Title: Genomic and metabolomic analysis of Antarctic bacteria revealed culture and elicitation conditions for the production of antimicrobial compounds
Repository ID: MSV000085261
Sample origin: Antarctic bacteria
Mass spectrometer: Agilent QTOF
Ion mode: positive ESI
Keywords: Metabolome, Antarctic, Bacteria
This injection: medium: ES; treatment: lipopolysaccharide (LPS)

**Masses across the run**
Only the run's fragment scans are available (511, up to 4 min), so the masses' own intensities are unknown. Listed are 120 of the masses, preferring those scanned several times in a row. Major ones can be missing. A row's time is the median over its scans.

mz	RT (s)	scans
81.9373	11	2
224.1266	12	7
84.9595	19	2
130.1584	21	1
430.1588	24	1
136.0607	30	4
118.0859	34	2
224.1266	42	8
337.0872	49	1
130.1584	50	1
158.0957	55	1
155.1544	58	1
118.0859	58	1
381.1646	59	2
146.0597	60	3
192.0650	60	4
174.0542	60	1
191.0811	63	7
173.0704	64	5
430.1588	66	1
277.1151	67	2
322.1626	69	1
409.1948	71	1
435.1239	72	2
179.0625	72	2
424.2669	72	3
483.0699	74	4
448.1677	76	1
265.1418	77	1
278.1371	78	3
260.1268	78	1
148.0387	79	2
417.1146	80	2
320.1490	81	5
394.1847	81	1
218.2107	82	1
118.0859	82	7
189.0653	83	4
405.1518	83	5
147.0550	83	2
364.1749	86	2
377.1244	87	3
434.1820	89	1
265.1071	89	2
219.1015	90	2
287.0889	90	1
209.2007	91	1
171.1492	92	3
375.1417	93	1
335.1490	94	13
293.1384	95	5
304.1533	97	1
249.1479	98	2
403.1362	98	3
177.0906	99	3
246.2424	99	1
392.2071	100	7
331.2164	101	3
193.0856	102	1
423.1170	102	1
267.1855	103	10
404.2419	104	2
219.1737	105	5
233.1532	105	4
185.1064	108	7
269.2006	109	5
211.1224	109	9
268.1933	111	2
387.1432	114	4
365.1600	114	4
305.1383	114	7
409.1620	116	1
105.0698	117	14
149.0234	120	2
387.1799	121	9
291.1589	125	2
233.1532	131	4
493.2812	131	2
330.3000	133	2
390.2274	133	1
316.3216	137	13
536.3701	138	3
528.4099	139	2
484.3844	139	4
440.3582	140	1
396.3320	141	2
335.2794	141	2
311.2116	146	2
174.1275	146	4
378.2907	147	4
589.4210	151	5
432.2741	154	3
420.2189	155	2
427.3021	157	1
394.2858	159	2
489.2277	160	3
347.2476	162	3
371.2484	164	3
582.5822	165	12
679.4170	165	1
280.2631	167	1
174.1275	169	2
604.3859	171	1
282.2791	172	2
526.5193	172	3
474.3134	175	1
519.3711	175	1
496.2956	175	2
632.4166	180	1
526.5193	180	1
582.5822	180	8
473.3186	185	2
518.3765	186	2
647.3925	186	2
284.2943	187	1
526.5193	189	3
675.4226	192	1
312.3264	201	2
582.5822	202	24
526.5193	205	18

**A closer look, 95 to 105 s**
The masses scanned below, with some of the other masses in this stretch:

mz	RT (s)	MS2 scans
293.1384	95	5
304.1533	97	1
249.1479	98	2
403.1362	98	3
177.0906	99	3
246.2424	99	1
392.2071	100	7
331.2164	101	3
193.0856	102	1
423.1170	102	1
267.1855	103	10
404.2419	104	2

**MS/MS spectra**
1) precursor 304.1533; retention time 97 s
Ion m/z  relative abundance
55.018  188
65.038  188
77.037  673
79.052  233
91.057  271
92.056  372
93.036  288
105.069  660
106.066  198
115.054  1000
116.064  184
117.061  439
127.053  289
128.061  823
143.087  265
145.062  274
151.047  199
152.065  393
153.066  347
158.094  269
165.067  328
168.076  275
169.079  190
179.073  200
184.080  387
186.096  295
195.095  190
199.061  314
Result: C17H22NO4+; most likely C17H21NO4 as [M+H]+. No structure assigned.
Assigned peaks:
  143.087: C11H11+
  127.053: C10H7+
  115.054: C9H7+
  106.066: C7H8N+
  105.069: C8H9+
  79.052: C6H7+
  77.037: C6H5+
  65.038: C5H5+
  55.018: C3H3O+

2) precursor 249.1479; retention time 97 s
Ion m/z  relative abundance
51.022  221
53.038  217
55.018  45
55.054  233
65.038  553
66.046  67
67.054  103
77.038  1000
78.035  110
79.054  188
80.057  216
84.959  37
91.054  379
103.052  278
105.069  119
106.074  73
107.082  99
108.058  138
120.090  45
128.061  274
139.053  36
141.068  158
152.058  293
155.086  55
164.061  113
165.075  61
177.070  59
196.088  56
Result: C15H21O3+; most likely C15H20O3 as [M+H]+. No structure assigned.
Assigned peaks:
  155.086: C12H11+
  105.069: C8H9+
  91.054: C7H7+
  79.054: C6H7+
  77.038: C6H5+
  67.054: C5H7+
  65.038: C5H5+
  55.054: C4H7+
  55.018: C3H3O+
  53.038: C4H5+
  51.022: C4H3+

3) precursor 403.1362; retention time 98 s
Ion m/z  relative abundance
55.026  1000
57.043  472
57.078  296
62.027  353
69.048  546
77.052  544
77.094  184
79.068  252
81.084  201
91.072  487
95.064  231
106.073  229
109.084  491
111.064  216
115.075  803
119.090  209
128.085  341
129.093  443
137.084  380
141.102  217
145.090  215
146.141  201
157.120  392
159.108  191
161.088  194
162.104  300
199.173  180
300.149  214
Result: Tentative composition C19H24NaO8+. A better scan would help confirm this. Some main peaks are unassigned, so the spectrum may be mixed.

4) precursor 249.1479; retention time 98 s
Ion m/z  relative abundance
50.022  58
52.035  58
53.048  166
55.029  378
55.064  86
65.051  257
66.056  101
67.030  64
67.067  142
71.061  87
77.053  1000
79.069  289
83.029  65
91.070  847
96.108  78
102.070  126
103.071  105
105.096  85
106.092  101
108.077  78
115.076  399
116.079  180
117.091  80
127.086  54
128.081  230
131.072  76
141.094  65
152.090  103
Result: Composition C15H21O3+; not identified further. A better scan would help confirm this. Some main peaks are unassigned, so the spectrum may be mixed.

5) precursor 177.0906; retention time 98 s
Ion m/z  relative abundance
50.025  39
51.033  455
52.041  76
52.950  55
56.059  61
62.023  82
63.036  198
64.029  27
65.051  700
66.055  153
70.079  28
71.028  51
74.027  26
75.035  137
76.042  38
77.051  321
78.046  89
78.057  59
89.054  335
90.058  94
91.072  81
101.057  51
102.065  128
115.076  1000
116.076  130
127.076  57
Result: Composition C11H13O2+; not identified further. A better scan would help confirm this. Some main peaks are unassigned, so the spectrum may be mixed.

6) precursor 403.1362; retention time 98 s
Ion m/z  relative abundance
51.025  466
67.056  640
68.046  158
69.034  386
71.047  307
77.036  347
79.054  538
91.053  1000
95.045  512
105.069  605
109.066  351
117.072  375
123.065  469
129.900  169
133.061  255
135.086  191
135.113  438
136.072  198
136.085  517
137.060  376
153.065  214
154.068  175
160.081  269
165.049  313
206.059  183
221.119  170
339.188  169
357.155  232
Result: Tentative composition C19H24NaO8+.
Assigned peaks:
  221.119: C13H17O3+
  137.060: C8H9O2+
  133.061: C7H10NaO+
  123.065: C4H11O4+
  105.069: C8H9+
  95.045: C4H8NaO+
  91.053: C7H7+
  79.054: C6H7+
  69.034: C4H5O+

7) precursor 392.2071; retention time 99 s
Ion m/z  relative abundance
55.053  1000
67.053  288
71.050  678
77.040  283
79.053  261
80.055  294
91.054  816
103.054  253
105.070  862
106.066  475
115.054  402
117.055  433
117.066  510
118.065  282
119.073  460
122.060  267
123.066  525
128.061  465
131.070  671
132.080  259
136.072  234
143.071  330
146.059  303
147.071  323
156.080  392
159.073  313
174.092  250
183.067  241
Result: Fragments with one fitting formula: 118.065 C8H8N+, 115.054 C9H7+, 105.070 C8H9+, 103.054 C8H7+, 55.053 C4H7+.

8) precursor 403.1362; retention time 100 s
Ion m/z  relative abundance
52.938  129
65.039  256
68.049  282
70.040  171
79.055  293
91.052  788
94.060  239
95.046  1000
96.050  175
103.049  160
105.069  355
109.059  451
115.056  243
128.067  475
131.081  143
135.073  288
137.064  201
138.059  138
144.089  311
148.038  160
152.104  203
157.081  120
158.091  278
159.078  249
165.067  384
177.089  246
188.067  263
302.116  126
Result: Tentative composition C19H24NaO8+. A better scan would help confirm this.
Assigned peaks:
  159.078: C9H12NaO+
  95.046: C4H8NaO+
  79.055: C6H7+
  65.039: C5H5+

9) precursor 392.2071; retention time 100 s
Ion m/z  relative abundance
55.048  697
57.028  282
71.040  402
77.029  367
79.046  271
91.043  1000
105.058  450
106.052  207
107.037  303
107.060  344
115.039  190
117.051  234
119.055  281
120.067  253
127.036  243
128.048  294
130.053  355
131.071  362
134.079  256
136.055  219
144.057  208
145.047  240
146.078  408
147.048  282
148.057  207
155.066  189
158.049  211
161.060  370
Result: Fragments with one fitting formula: 115.039 C5H7O3+.

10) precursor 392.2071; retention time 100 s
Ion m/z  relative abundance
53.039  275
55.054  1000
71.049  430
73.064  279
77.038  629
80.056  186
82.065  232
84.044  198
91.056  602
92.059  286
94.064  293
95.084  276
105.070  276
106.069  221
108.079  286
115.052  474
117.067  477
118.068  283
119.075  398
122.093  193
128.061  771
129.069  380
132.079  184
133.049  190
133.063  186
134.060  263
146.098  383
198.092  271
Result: Fragments with one fitting formula: 105.070 C8H9+, 82.065 C5H8N+, 55.054 C4H7+, 53.039 C4H5+.

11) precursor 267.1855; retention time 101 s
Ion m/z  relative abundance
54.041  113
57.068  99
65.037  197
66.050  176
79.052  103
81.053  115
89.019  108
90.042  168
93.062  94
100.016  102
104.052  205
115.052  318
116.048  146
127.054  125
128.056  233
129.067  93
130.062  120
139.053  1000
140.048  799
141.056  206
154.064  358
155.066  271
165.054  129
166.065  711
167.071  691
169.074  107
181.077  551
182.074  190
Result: Reads as calcium adduct ion (CaC14H29NO+).

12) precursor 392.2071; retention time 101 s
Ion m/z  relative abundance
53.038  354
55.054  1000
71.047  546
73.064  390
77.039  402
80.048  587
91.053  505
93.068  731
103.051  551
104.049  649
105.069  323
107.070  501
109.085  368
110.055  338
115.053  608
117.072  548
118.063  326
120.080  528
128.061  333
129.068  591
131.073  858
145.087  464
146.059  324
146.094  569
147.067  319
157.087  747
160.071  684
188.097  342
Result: Fragments with one fitting formula: 107.070 C4H11O3+, 104.049 C7H6N+, 55.054 C4H7+.

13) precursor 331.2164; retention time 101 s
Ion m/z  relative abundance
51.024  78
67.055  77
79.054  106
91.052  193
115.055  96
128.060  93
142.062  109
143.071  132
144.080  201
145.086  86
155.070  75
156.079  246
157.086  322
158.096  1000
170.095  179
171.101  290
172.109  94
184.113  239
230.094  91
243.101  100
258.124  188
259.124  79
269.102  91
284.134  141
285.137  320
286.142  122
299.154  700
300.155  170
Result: [M]+ of C23H27N2; best candidate, uncertain: CN1C(=CC2=[N+](C)c3ccccc3C2(C)C)C(C)(C)c2ccccc21. Some main peaks are unassigned, so the spectrum may be mixed.

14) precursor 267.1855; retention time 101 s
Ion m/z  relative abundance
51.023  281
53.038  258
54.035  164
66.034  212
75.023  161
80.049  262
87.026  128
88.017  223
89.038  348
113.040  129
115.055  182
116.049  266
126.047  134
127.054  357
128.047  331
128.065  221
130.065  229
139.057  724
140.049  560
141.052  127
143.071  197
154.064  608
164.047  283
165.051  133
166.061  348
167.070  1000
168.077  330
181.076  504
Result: Reads as calcium adduct ion (CaC14H29NO+).

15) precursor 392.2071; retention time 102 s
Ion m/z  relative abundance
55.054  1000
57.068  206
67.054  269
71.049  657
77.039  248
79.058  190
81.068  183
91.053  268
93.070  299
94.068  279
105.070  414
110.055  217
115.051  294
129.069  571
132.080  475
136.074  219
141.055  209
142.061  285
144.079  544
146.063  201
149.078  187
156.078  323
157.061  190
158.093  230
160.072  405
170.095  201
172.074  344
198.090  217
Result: Fragments with one fitting formula: 93.070 C7H9+, 77.039 C6H5+, 55.054 C4H7+. Ranked ion formulas (unconfirmed): C20H31N3O3P+ 0.08.

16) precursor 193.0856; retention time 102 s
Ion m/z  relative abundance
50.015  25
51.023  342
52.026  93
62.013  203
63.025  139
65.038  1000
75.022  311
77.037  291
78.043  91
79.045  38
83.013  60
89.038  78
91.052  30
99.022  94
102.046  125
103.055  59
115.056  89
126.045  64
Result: C11H13O3+; most likely C11H12O3 as [M+H]+. No structure assigned.
Assigned peaks:
  103.055: C8H7+ (C3H6O3 lost)
  89.038: C7H5+
  83.013: C4H3O2+
  65.038: C5H5+
  51.023: C4H3+

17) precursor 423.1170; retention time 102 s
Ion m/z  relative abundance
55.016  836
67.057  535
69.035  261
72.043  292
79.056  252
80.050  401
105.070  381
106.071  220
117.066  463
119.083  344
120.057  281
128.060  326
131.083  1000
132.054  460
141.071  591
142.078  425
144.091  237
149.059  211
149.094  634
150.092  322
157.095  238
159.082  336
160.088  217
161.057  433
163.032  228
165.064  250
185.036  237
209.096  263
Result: Fragments with one fitting formula: 105.070 C8H9+, 80.050 C5H6N+, 72.043 C3H6NO+.

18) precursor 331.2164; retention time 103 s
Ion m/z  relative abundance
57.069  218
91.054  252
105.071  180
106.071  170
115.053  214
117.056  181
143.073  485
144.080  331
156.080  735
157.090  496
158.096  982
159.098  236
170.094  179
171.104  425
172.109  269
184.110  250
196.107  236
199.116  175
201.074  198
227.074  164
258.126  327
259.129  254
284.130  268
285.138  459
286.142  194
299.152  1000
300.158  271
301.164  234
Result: Tentative composition C23H27N2+. Some main peaks are unassigned, so the spectrum may be mixed.

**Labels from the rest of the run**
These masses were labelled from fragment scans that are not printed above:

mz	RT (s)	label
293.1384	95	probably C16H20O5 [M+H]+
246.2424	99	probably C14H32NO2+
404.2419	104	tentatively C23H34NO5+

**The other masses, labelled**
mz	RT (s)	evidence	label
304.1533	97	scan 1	probably C17H21NO4 [M+H]+
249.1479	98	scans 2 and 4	probably C15H20O3 [M+H]+
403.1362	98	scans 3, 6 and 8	tentatively C19H24NaO8+ (the spectrum may be mixed)
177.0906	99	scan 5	probably C11H13O2+ (the spectrum may be mixed)
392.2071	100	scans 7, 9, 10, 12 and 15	unassigned
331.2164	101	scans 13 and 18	tentatively CN1C(=CC2=[N+](C)c3ccccc3C2(C)C)C(C)(C)c2ccccc21, C23H27N2 [M]+ (the spectrum may be mixed), usually a lab contaminant
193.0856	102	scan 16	probably C11H12O3 [M+H]+
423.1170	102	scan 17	unassigned
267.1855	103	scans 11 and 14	probably a calcium adduct ion